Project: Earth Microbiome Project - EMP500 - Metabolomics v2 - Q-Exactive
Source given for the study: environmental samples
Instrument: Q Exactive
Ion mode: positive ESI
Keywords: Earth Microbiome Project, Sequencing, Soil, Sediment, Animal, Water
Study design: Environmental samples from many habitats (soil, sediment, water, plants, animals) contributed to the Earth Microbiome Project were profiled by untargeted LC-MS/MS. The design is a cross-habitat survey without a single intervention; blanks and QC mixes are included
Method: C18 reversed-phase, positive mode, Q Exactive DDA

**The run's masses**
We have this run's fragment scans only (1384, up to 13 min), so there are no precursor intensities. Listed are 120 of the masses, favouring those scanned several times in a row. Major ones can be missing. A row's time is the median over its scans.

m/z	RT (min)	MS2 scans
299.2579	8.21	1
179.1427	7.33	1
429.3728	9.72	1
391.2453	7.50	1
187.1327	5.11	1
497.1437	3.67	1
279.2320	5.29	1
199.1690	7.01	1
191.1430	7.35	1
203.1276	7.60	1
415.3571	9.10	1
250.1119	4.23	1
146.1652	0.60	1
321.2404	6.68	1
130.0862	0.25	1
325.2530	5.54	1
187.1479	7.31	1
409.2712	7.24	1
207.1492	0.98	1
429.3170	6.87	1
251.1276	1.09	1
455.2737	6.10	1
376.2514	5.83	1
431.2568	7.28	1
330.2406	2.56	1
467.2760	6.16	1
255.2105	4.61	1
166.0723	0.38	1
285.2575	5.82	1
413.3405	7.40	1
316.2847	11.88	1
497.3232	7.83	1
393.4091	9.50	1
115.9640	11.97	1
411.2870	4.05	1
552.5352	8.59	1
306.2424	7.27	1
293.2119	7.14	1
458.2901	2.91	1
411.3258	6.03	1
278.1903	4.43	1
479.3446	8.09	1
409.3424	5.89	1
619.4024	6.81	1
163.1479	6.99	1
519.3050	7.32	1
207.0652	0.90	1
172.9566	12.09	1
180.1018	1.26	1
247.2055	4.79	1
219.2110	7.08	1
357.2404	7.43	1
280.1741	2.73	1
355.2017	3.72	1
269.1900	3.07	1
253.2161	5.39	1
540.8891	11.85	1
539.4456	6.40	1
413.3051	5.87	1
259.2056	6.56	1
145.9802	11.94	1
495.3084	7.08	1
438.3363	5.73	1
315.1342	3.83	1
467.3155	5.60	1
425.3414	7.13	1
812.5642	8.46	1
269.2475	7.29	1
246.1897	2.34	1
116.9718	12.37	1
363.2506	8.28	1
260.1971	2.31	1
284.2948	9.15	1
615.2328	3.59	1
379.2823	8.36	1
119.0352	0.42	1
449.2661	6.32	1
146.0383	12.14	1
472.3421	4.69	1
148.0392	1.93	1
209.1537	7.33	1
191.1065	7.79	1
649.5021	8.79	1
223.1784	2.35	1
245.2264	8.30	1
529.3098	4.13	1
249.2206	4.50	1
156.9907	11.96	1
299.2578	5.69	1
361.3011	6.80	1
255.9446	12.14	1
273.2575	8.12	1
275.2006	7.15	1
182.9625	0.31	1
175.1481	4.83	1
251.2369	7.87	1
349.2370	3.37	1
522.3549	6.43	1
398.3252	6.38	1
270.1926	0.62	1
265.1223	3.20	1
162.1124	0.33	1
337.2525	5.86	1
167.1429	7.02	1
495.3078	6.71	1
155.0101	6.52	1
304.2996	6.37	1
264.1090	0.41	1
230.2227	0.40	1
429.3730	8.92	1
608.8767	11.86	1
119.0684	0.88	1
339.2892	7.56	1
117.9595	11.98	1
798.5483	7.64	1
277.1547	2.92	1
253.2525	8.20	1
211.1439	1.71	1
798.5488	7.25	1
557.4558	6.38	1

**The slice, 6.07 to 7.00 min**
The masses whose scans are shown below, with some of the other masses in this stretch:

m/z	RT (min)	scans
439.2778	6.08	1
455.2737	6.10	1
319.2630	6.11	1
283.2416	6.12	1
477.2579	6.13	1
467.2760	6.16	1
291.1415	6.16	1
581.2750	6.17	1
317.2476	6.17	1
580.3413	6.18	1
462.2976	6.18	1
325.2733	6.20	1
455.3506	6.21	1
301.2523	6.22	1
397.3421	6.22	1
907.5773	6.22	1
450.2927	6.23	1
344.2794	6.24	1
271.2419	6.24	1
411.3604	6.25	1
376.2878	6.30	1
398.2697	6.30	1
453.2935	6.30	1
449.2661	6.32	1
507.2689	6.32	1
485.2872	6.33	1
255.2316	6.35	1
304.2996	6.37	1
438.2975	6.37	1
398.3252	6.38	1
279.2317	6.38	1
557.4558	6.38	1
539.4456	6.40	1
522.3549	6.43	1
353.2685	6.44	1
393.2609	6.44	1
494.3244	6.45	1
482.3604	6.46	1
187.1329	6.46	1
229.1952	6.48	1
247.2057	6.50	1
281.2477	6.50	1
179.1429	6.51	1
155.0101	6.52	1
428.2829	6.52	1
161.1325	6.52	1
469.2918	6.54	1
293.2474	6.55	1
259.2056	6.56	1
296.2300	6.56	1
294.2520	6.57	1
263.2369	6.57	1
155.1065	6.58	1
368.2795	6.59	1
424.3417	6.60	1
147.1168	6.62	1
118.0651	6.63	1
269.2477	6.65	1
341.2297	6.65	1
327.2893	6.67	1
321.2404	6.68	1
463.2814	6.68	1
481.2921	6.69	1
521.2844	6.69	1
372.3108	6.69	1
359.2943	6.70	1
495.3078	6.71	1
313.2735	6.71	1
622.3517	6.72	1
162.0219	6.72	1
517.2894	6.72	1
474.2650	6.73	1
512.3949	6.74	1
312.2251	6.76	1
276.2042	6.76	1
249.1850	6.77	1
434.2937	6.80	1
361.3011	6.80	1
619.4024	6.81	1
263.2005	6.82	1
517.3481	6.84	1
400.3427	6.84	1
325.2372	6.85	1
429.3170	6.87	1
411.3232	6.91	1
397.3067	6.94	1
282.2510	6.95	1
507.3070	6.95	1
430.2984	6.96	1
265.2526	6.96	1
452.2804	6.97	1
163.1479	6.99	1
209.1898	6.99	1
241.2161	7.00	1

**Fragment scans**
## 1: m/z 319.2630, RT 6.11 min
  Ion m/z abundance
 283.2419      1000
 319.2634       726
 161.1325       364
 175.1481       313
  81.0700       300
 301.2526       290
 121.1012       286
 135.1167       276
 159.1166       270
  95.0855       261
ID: Tentatively 3alpha-hydroxy-5alpha-pregnan-20-one, CC(=O)C1CCC2C3CCC4CC(O)CCC4(C)C3CCC12C or a related isomer (C21H34O2, [M+H]+). Estimated probability 0.52.
Structure candidates for C21H34O2 [M+H]+, most likely first: 3alpha-hydroxy-5alpha-pregnan-20-one, CC(=O)C1CCC2C3CCC4CC(O)CCC4(C)C3CCC12C: 17%; CC(=O)C1CCC2C3CCC4CC(C)(O)CCC4C3CCC12C: 6%; CC(=O)C1CCC2C3CCC4(C)CC(O)CCC4C3CCC12C: 4%; CC=C1CCC2C3CCC4CC(O)CCC4(C)C3C(O)CC12C: 3%; none of these: 70%
Peak formulas, by exact mass: m/z 319.2634 precursor; m/z 301.2526 C21H33O+ loss of H2O; m/z 283.2419 C21H31+ loss of 2 H2O; m/z 175.1481 C13H19+ loss of C8H16O2; m/z 161.1325 C12H17+ loss of C9H18O2; m/z 159.1166 C12H15+ loss of C9H20O2; m/z 95.0855 C7H11+; m/z 81.0700 C6H9+

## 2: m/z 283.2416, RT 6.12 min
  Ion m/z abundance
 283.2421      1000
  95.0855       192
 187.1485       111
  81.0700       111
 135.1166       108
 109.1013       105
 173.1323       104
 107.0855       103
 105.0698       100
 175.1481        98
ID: Comes out with scan 1, and the two masses fit one molecule, C21H34O2, as [M+H]+ there and [M+H-2H2O]+ here. From this scan alone: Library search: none. Formula: undetermined. Small ions: 173.1323 C13H17+, 109.1013 C8H13+, 107.0855 C8H11+, 105.0698 C8H9+, 95.0855 C7H11+, 81.0700 C6H9+.

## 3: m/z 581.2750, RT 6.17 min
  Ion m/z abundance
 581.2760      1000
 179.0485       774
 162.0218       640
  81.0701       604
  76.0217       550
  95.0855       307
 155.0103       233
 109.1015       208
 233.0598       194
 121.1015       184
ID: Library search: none. Formula: undetermined. Small ions: 109.1015 C8H13+, 95.0855 C7H11+, 81.0701 C6H9+.

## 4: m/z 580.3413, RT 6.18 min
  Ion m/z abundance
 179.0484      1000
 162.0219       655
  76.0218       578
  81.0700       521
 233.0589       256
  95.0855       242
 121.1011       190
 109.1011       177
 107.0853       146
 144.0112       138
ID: C30H50N3O6S+; most likely C30H49N3O6S as [M+H]+. No structure assigned. Estimated probability 0.89. Likely class: Carboxylic acids and derivatives.
Structure candidates for C30H49N3O6S [M+H]+, most likely first: CC(C)=CCCC(C)=CCCC(C)=CCCC(C)=CCSCC(NC(=O)CCC(N)C(=O)O)C(=O)NCC(=O)O: 47%; CC(C)=CCCC(C)=CCCC(C)=CCCC(C)=CCNC(CCC(=O)NC(CS)C(=O)NCC(=O)O)C(=O)O: 14%; none of these: 39%
Peak formulas, by exact mass: m/z 162.0219 C5H8NO3S+; m/z 144.0112 C5H6NO2S+; m/z 109.1011 C8H13+; m/z 107.0853 C8H11+; m/z 95.0855 C7H11+; m/z 81.0700 C6H9+; m/z 76.0218 C2H6NS+

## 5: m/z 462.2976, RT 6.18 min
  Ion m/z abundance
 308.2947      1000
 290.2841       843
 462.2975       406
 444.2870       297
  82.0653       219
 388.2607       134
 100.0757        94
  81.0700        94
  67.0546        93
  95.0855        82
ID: Likely the lipid LPE O-18:3 (C23H44NO6P, [M+H]+). Estimated probability 0.83.
Peak formulas, by exact mass: m/z 462.2975 precursor; m/z 444.2870 C23H43NO5P+ loss of H2O; m/z 388.2607 C20H39NO4P+ loss of C3H6O2; m/z 308.2947 C20H38NO+ loss of C3H7O5P; m/z 290.2841 C20H36N+ loss of C3H9O6P; m/z 100.0757 C5H10NO+; m/z 95.0855 C7H11+; m/z 82.0653 C5H8N+; m/z 81.0700 C6H9+; m/z 67.0546 C5H7+

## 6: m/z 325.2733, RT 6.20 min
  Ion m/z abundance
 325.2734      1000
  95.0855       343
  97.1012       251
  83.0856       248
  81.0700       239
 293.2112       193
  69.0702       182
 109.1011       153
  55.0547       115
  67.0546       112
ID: C20H37O3+; most likely C20H38O4 as [M+H-H2O]+. No structure assigned. Estimated probability 0.88. Likely class: Glycerolipids.
Peak formulas, by exact mass: m/z 325.2734 precursor; m/z 109.1011 C8H13+; m/z 97.1012 C7H13+; m/z 95.0855 C7H11+; m/z 83.0856 C6H11+; m/z 81.0700 C6H9+; m/z 69.0702 C5H9+; m/z 67.0546 C5H7+; m/z 55.0547 C4H7+

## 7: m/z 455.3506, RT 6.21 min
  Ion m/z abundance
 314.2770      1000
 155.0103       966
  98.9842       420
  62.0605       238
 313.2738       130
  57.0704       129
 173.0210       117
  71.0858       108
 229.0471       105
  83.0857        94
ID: Ion formula probably C30H47O3+. This scan alone may not settle the call. Much of the strong signal is not assigned to this ion.

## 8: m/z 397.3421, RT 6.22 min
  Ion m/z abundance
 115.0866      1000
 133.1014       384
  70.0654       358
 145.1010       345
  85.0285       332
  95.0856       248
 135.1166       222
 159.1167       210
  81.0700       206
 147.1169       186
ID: Tentatively the lipid FA 17:1 amide of lysine (C23H44N2O3, [M+H]+). This scan alone may not settle the call. Estimated probability 0.62.
Peak formulas, by exact mass: m/z 159.1167 C12H15+; m/z 147.1169 C11H15+; m/z 145.1010 C11H13+; m/z 133.1014 C10H13+; m/z 115.0866 C5H11N2O+; m/z 95.0856 C7H11+; m/z 85.0285 C4H5O2+; m/z 81.0700 C6H9+; m/z 70.0654 C4H8N+

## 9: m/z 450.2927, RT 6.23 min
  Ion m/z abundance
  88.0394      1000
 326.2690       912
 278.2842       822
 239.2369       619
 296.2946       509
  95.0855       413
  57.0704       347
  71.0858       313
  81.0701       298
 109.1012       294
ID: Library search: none. Formula: undetermined. Small ions: 109.1012 C8H13+, 95.0855 C7H11+, 88.0394 C3H6NO2+, 81.0701 C6H9+, 71.0858 C5H11+.

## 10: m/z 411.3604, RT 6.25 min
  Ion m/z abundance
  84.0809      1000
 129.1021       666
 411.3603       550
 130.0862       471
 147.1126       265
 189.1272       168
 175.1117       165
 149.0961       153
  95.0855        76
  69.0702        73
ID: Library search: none. Formula: undetermined. Small ions: 149.0961 C10H13O+, 147.1126 C6H15N2O2+, 130.0862 C6H12NO2+, 129.1021 C6H13N2O+, 95.0855 C7H11+, 84.0809 C5H10N+, 69.0702 C5H9+.

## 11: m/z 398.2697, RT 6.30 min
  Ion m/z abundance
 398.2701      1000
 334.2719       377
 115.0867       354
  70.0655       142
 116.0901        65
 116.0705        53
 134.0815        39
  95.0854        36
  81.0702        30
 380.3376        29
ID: C20H41NNaO3S+; most likely C20H41NO3S as [M+Na]+. No structure assigned. Another ion of the same compound would help confirm this. Estimated probability 0.80.
Peak formulas, by exact mass: m/z 398.2701 precursor; m/z 334.2719 C19H37NNaO2+ loss of CH4OS; m/z 134.0815 C5H12NO3+; m/z 116.0705 C5H10NO2+; m/z 95.0854 C7H11+; m/z 81.0702 C6H9+; m/z 70.0655 C4H8N+

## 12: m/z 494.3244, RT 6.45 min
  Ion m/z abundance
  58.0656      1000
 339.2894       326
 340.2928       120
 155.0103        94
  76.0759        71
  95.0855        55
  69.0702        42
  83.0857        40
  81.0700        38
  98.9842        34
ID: C24H49NO7P+; most likely C24H48NO7P as [M+H]+. No structure assigned. Estimated probability 0.94. Likely class: Glycerophospholipids.
Structure candidates for C24H48NO7P [M+H]+, most likely first: CCCCCCCCC=CCCCCCCCC(=O)OCC(O)COP(=O)(O)OCCNC (in silico): 16%; CCCCCCCCC=CCCCCCCCC(=O)OC(CO)COP(=O)(O)OCCNC (in silico): 7%; none of these: 77%
Peak formulas, by exact mass: m/z 339.2894 C21H39O3+ loss of C3H10NO4P; m/z 155.0103 C3H8O5P+; m/z 95.0855 C7H11+; m/z 76.0759 C3H10NO+; m/z 69.0702 C5H9+; m/z 58.0656 C3H8N+

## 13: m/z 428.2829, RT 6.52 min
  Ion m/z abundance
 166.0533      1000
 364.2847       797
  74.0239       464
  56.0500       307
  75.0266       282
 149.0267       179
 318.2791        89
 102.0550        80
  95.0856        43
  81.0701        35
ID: C23H42NO4S+; most likely C23H41NO4S as [M+H]+. No structure assigned. Estimated probability 0.98.
Peak formulas, by exact mass: m/z 364.2847 C22H38NO3+ loss of CH4OS; m/z 318.2791 C21H36NO+ loss of C2H6O3S; m/z 166.0533 C5H12NO3S+; m/z 149.0267 C5H9O3S+; m/z 102.0550 C4H8NO2+; m/z 95.0856 C7H11+; m/z 75.0266 C3H7S+; m/z 74.0239 C2H4NO2+; m/z 56.0500 C3H6N+

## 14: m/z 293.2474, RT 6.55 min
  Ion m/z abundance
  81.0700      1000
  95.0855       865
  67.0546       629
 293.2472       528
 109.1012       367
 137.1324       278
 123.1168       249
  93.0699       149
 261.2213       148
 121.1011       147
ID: Tentatively the lipid FA 18:3 methyl ester (C19H32O2, [M+H]+). Estimated probability 0.59.
Peak formulas, by exact mass: m/z 293.2472 precursor; m/z 261.2213 C18H29O+ loss of CH4O; m/z 137.1324 C10H17+ loss of C9H16O2; m/z 123.1168 C9H15+ loss of C10H18O2; m/z 109.1012 C8H13+ loss of C11H20O2; m/z 95.0855 C7H11+ loss of C12H22O2; m/z 93.0699 C7H9+; m/z 81.0700 C6H9+; m/z 67.0546 C5H7+

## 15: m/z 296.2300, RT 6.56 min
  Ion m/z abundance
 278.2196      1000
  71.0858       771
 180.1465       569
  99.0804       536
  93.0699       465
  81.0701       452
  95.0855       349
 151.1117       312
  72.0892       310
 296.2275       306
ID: The ion is C18H31O3+. The selected precursor is its M+1 isotope peak. Estimated probability 0.98.

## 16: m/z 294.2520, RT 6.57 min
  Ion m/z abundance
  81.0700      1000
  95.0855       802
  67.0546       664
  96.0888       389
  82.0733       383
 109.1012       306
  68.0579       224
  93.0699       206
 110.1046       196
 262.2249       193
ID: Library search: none. Formula: undetermined. Mass differences fit CH4O to 262.2249. Small ions: 95.0855 C7H11+, 93.0699 C7H9+, 81.0700 C6H9+, 67.0546 C5H7+.

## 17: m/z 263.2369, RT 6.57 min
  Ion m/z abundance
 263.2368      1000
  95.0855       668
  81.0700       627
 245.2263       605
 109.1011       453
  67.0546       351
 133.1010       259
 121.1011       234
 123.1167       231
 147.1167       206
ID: The ion is C18H31O+. Estimated probability 1.00. Likely class: Fatty Acyls.
Peak formulas, by exact mass: m/z 263.2368 precursor; m/z 245.2263 C18H29+ loss of H2O; m/z 147.1167 C11H15+ loss of C7H16O; m/z 133.1010 C10H13+ loss of C8H18O; m/z 123.1167 C9H15+ loss of C9H16O; m/z 109.1011 C8H13+ loss of C10H18O; m/z 95.0855 C7H11+ loss of C11H20O; m/z 81.0700 C6H9+ loss of C12H22O; m/z 67.0546 C5H7+ loss of C13H24O

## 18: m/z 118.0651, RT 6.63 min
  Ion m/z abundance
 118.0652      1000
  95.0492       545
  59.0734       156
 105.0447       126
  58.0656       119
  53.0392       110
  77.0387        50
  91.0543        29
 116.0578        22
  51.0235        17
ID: Ion formula probably C8H8N+.

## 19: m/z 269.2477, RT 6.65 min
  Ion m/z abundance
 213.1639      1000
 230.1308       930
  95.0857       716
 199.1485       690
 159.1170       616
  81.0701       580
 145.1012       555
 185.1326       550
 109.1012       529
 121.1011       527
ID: The ion is C17H33O2+. This scan alone may not settle the call.

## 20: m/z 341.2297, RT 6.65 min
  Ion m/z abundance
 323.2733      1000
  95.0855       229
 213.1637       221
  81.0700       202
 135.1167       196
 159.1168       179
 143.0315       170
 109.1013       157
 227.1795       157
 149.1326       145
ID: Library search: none. Formula: undetermined. Small ions: 159.1168 C12H15+, 149.1326 C11H17+, 109.1013 C8H13+, 95.0855 C7H11+, 81.0700 C6H9+.

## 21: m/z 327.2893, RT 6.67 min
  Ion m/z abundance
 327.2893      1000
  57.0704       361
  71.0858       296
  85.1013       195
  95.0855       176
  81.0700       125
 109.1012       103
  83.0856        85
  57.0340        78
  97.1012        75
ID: Tentatively the lipid MG 17:0 (C20H40O4, [M+H-H2O]+). Estimated probability 0.50.
Peak formulas, by exact mass: m/z 327.2893 precursor; m/z 109.1012 C8H13+; m/z 97.1012 C7H13+; m/z 95.0855 C7H11+; m/z 85.1013 C6H13+; m/z 83.0856 C6H11+; m/z 81.0700 C6H9+; m/z 71.0858 C5H11+; m/z 57.0704 C4H9+; m/z 57.0340 C3H5O+

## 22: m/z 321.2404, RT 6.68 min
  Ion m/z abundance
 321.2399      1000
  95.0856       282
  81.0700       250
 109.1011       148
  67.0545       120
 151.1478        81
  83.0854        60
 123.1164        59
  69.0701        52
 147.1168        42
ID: Ion formula probably C18H34NaO3+. Another ion of the same compound would help confirm this. Estimated probability 0.87.
Peak formulas, by exact mass: m/z 321.2399 precursor; m/z 151.1478 C11H19+ loss of C7H15NaO3; m/z 147.1168 C11H15+; m/z 123.1164 C9H15+ loss of C9H19NaO3; m/z 109.1011 C8H13+; m/z 95.0856 C7H11+; m/z 83.0854 C6H11+; m/z 81.0700 C6H9+; m/z 69.0701 C5H9+; m/z 67.0545 C5H7+

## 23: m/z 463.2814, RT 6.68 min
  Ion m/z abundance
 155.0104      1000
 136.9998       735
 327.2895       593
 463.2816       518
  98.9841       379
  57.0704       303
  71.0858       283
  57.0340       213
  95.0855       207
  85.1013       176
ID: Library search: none. Formula candidates: C23H44O7P+, score 0.63. Top candidate: [M+H]+ of C23H43O7P. Under C23H44O7P+: peaks explained: 327.2895 C20H39O3+, 155.0104 C3H8O5P+, 136.9998 C3H6O4P+, 98.9841 H4O4P+, 95.0855 C7H11+, 85.1013 C6H13+, 71.0858 C5H11+, 57.0704 C4H9+, 57.0340 C3H5O+.

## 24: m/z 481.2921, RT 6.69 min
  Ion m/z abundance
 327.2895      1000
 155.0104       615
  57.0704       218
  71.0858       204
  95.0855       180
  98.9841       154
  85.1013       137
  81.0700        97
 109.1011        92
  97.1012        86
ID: Ion formula probably C23H46O8P+. Estimated probability 0.79.
Peak formulas, by exact mass: m/z 327.2895 C20H39O3+ loss of C3H7O5P; m/z 155.0104 C3H8O5P+; m/z 109.1011 C8H13+; m/z 98.9841 H4O4P+; m/z 97.1012 C7H13+; m/z 95.0855 C7H11+; m/z 85.1013 C6H13+; m/z 81.0700 C6H9+; m/z 71.0858 C5H11+; m/z 57.0704 C4H9+

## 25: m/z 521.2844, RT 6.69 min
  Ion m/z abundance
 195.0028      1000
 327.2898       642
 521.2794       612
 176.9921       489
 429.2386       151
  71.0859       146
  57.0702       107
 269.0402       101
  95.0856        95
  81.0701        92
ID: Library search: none. Formula candidates: C23H47NaO9P+, score 0.22. Small ions: 95.0856 C7H11+, 81.0701 C6H9+, 71.0859 C5H11+, 57.0702 C4H9+.

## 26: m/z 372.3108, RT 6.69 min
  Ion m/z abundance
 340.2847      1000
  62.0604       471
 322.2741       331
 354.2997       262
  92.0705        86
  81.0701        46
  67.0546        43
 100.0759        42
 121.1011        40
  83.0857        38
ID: The ion is C21H42NO4+. Estimated probability 0.99.
Peak formulas, by exact mass: m/z 354.2997 C21H40NO3+ loss of H2O; m/z 340.2847 C20H38NO3+ loss of CH4O; m/z 322.2741 C20H36NO2+; m/z 100.0759 C5H10NO+; m/z 92.0705 C3H10NO2+; m/z 81.0701 C6H9+; m/z 67.0546 C5H7+; m/z 62.0604 C2H8NO+

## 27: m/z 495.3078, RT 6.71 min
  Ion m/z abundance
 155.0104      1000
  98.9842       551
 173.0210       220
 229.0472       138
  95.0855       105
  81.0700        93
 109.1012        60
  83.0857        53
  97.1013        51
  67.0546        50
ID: C24H48O8P+; most likely C24H47O8P as [M+H]+. No structure assigned. Estimated probability 0.99. Likely class: Glycerophospholipids.
Peak formulas, by exact mass: m/z 229.0472 C6H14O7P+; m/z 173.0210 C3H10O6P+; m/z 155.0104 C3H8O5P+; m/z 109.1012 C8H13+; m/z 98.9842 H4O4P+; m/z 97.1013 C7H13+; m/z 95.0855 C7H11+; m/z 83.0857 C6H11+; m/z 81.0700 C6H9+; m/z 67.0546 C5H7+

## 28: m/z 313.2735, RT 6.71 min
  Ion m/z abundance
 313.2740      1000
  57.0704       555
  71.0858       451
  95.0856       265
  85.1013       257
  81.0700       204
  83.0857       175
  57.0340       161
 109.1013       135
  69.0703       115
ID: Likely the lipid MG 16:0 (C19H38O4, [M+H-H2O]+). Estimated probability 0.84.
Peak formulas, by exact mass: m/z 313.2740 precursor; m/z 109.1013 C8H13+; m/z 95.0856 C7H11+; m/z 85.1013 C6H13+; m/z 83.0857 C6H11+; m/z 81.0700 C6H9+; m/z 71.0858 C5H11+; m/z 69.0703 C5H9+; m/z 57.0704 C4H9+; m/z 57.0340 C3H5O+

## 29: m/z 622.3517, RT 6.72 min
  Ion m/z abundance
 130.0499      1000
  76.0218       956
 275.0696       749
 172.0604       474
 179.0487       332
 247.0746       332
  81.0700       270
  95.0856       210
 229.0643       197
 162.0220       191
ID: C32H52N3O7S+; most likely C32H51N3O7S as [M+H]+. No structure assigned. Estimated probability 0.76.
Structure candidates for C32H51N3O7S [M+H]+, most likely first: CC(=O)NC(CCC(=O)NC(CS)C(=O)NCC(=O)OCC=C(C)CCC=C(C)CCC=C(C)CCC=C(C)C)C(=O)O (in silico): 8%; CC(=O)NC(CCC(=O)NC(CSCC=C(C)CCC=C(C)CCC=C(C)CCC=C(C)C)C(=O)NCC(=O)O)C(=O)O (in silico): 3%; none of these: 89%
Peak formulas, by exact mass: m/z 172.0604 C7H10NO4+; m/z 162.0220 C5H8NO3S+; m/z 130.0499 C5H8NO3+; m/z 95.0856 C7H11+; m/z 81.0700 C6H9+; m/z 76.0218 C2H6NS+

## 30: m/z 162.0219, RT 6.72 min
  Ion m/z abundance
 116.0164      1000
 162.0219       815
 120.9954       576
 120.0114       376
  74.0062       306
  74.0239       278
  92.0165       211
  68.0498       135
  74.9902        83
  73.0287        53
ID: The ion is C5H8NO3S+. Estimated probability 1.00. Likely class: Carboxylic acids and derivatives.
Peak formulas, by exact mass: m/z 162.0219 precursor; m/z 120.9954 C3H5O3S+ loss of C2H3N; m/z 120.0114 C3H6NO2S+ loss of C2H2O; m/z 116.0164 C4H6NOS+ loss of CH2O2; m/z 92.0165 C2H6NOS+ loss of C3H2O2; m/z 74.9902 C2H3OS+ loss of C3H5NO2; m/z 74.0239 C2H4NO2+ loss of C3H4OS; m/z 74.0062 C2H4NS+ loss of C3H4O3; m/z 73.0287 C3H5O2+ loss of C2H3NOS; m/z 68.0498 C4H6N+ loss of CH2O3S

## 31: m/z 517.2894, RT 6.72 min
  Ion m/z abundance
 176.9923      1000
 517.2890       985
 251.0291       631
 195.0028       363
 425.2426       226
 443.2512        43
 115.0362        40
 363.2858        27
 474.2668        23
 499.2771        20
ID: Comes out with scan 27, and the two masses fit one molecule, C24H47O8P, as [M+H]+ there and [M+Na]+ here. Tentatively the lipid LPG O-18:2 (C24H47O8P, [M+Na]+). Estimated probability 0.66.
Peak formulas, by exact mass: m/z 517.2890 precursor; m/z 425.2426 C21H39NaO5P+ loss of C3H8O3; m/z 251.0291 C6H13NaO7P+; m/z 195.0028 C3H9NaO6P+; m/z 176.9923 C3H7NaO5P+; m/z 115.0362 C3H8NaO3+

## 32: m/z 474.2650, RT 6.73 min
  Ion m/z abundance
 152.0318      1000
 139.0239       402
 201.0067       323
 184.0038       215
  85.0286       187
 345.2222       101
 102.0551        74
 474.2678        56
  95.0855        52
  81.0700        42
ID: C25H41NNaO4S+; most likely C25H41NO4S as [M+Na]+. No structure assigned. Estimated probability 0.81. Likely class: Prenol lipids. This scan alone may not settle the call.
Structure candidates for C25H41NO4S [M+Na]+, most likely first: CC(=O)NC(CS(=O)CC=C(C)CCC=C(C)CCC=C(C)CCC=C(C)C)C(=O)O: 39%; none of these: 61%
Peak formulas, by exact mass: m/z 474.2678 precursor; m/z 345.2222 C20H34NaOS+ loss of C5H7NO3; m/z 152.0318 C5H7NNaO3+; m/z 102.0551 C4H8NO2+; m/z 95.0855 C7H11+; m/z 85.0286 C4H5O2+; m/z 81.0700 C6H9+

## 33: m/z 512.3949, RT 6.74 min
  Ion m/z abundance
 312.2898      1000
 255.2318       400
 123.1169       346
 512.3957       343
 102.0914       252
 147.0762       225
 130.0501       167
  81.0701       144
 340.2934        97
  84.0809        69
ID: C29H54NO6+; most likely C29H53NO6 as [M+H]+. No structure assigned. Estimated probability 0.74.
Structure candidates for C29H53NO6 [M+H]+, most likely first: CCCCCCCCCCCCCC(=O)OCCN1C(C)(C)CC(OC(=O)CCC(=O)O)CC1(C)C (in silico): 17%; none of these: 83%
Peak formulas, by exact mass: m/z 512.3957 precursor; m/z 312.2898 C19H38NO2+; m/z 255.2318 C16H31O2+; m/z 130.0501 C5H8NO3+; m/z 123.1169 C9H15+; m/z 102.0914 C5H12NO+; m/z 84.0809 C5H10N+; m/z 81.0701 C6H9+

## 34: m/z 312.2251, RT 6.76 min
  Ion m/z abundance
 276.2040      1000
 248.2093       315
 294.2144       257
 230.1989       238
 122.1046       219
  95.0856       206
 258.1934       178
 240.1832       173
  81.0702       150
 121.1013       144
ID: The ion is C18H31O4+. The selected precursor is its M+1 isotope peak.

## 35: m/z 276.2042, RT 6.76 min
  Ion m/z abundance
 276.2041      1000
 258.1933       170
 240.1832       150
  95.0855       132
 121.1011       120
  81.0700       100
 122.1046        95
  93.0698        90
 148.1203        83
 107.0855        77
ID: The ion is C18H27O2+. The selected precursor is its M+1 isotope peak.

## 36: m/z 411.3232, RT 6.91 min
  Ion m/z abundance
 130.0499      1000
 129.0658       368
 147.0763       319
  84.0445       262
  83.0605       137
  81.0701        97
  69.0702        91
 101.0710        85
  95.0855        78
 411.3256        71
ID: C23H43N2O4+; most likely C23H42N2O4 as [M+H]+. No structure assigned. Estimated probability 0.97.
Peak formulas, by exact mass: m/z 411.3256 precursor; m/z 147.0763 C5H11N2O3+; m/z 130.0499 C5H8NO3+; m/z 129.0658 C5H9N2O2+; m/z 101.0710 C4H9N2O+; m/z 95.0855 C7H11+; m/z 84.0445 C4H6NO+; m/z 83.0605 C4H7N2+; m/z 81.0701 C6H9+; m/z 69.0702 C5H9+

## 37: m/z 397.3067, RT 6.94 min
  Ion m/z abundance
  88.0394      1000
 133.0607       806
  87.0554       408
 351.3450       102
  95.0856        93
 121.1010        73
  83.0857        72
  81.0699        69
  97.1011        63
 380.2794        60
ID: C22H40N2O4, seen as [M+H]+: FA 18:1 amide of asparagine. Class: N-acyl amide.
Peak formulas, by exact mass: m/z 133.0607 C4H9N2O3+; m/z 97.1011 C7H13+; m/z 95.0856 C7H11+; m/z 88.0394 C3H6NO2+; m/z 87.0554 C3H7N2O+; m/z 83.0857 C6H11+; m/z 81.0699 C6H9+

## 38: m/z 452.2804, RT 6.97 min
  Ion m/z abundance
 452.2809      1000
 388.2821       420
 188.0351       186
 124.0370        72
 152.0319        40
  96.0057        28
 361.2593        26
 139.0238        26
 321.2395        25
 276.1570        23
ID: C23H43NNaO4S+; most likely C23H43NO4S as [M+Na]+. No structure assigned. Estimated probability 0.94. Likely class: Carboxylic acids and derivatives.
Peak formulas, by exact mass: m/z 452.2809 precursor; m/z 388.2821 C22H39NNaO3+ loss of CH4OS; m/z 321.2395 C18H34NaO3+ loss of C5H9NOS; m/z 276.1570 C14H23NNaO3+ loss of C9H20OS; m/z 152.0319 C5H7NNaO3+; m/z 124.0370 C4H7NNaO2+; m/z 96.0057 C2H3NNaO2+

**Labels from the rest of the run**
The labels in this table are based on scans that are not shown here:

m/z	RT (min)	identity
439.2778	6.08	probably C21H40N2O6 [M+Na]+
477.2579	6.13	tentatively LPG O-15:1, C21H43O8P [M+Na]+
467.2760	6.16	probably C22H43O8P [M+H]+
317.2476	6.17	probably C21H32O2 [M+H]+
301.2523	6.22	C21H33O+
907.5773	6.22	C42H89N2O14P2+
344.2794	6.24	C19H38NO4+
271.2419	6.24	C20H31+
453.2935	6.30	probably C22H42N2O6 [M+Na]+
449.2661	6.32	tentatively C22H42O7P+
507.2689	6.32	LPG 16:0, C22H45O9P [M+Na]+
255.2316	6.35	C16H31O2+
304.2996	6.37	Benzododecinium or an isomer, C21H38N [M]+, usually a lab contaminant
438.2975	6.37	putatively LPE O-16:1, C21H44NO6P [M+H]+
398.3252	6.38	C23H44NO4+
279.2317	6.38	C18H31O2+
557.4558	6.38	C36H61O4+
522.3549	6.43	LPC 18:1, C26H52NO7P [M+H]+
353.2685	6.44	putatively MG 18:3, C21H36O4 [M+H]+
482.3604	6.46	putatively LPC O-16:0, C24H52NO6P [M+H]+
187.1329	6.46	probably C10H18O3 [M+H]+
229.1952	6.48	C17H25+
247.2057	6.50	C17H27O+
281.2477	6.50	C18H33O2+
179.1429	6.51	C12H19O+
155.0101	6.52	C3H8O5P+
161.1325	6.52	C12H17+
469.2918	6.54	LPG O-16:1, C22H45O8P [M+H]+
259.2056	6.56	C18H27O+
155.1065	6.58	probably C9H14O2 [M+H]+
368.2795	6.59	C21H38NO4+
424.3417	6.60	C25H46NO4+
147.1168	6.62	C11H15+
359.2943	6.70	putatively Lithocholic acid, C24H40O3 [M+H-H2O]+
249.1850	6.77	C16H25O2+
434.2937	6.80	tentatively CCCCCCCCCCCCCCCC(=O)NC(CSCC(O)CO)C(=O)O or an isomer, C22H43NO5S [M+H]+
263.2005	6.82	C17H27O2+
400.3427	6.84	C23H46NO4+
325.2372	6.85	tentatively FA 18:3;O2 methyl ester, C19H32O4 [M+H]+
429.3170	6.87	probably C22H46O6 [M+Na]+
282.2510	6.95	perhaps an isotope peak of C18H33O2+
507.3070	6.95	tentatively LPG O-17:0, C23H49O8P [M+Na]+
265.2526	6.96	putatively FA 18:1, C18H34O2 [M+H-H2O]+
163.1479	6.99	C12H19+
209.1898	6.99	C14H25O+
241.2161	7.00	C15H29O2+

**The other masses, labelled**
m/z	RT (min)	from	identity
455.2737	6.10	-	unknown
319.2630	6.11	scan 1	tentatively 3alpha-hydroxy-5alpha-pregnan-20-one or an isomer, C21H34O2 [M+H]+
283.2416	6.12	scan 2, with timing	probably [M+H-2H2O]+ of the molecule that gives 319.2630 (tentatively 3alpha-hydroxy-5alpha-pregnan-20-one or an isomer)
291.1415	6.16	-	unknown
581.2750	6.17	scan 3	unknown
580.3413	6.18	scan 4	probably C30H49N3O6S [M+H]+
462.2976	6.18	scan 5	likely LPE O-18:3, C23H44NO6P [M+H]+
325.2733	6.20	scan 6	probably C20H38O4 [M+H-H2O]+
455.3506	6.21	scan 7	tentatively C30H47O3+ (the spectrum may be mixed)
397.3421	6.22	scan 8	tentatively FA 17:1 amide of lysine, C23H44N2O3 [M+H]+
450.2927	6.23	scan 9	unknown
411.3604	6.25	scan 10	unknown
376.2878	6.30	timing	probably [M+H]+ of the molecule that gives 398.2697 (C20H41NO3S)
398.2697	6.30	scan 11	probably C20H41NO3S [M+Na]+
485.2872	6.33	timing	probably [M+H]+ of the molecule that gives 507.2689 (LPG 16:0)
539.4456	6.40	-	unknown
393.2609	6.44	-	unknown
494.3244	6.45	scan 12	probably C24H48NO7P [M+H]+
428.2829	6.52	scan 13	probably C23H41NO4S [M+H]+
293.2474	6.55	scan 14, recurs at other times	tentatively FA 18:3 methyl ester, C19H32O2 [M+H]+ (perhaps background, or a peak's tail)
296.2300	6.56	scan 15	perhaps an isotope peak of C18H31O3+
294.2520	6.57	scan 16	unknown
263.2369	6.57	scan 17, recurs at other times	C18H31O+ (perhaps background, or a peak's tail)
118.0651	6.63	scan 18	tentatively C8H8N+
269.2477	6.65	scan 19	probably C17H33O2+
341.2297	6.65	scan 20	unknown
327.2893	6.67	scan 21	tentatively MG 17:0, C20H40O4 [M+H-H2O]+
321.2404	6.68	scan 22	tentatively C18H34NaO3+
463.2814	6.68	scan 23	unknown
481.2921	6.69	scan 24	tentatively C23H46O8P+
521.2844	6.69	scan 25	unknown
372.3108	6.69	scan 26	C21H42NO4+
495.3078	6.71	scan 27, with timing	probably [M+H]+ of the molecule that gives 517.2894 (tentatively LPG O-18:2)
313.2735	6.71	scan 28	likely MG 16:0, C19H38O4 [M+H-H2O]+
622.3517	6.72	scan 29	probably C32H51N3O7S [M+H]+
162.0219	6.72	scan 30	C5H8NO3S+
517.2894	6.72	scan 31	tentatively LPG O-18:2, C24H47O8P [M+Na]+
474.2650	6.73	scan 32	probably C25H41NO4S [M+Na]+
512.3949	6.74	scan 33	probably C29H53NO6 [M+H]+
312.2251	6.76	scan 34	perhaps an isotope peak of C18H31O4+
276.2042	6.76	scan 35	perhaps an isotope peak of C18H27O2+
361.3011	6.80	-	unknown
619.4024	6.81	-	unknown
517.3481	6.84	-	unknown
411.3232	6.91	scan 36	probably C23H42N2O4 [M+H]+
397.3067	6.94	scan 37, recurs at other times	putatively FA 18:1 amide of asparagine, C22H40N2O4 [M+H]+ (perhaps background, or a peak's tail)
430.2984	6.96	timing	probably [M+H]+ of the molecule that gives 452.2804 (C23H43NO4S)
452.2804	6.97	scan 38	probably C23H43NO4S [M+Na]+

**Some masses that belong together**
- At 6.11 min, 2 masses probably come from one molecule, tentatively 3alpha-hydroxy-5alpha-pregnan-20-one or an isomer (C21H34O2): 319.2630 [M+H]+ and 283.2416 [M+H-2H2O]+.
- At 6.30 min, 2 masses probably come from one molecule, C20H41NO3S: 398.2697 [M+Na]+ and 376.2878 [M+H]+.
- At 6.32 min, 2 masses probably come from one molecule, LPG 16:0 (C22H45O9P): 507.2689 [M+Na]+ and 485.2872 [M+H]+.
- At 6.72 min, 2 masses probably come from one molecule, tentatively LPG O-18:2 (C24H47O8P): 517.2894 [M+Na]+ and 495.3078 [M+H]+.
- At 6.97 min, 2 masses probably come from one molecule, C23H43NO4S: 452.2804 [M+Na]+ and 430.2984 [M+H]+.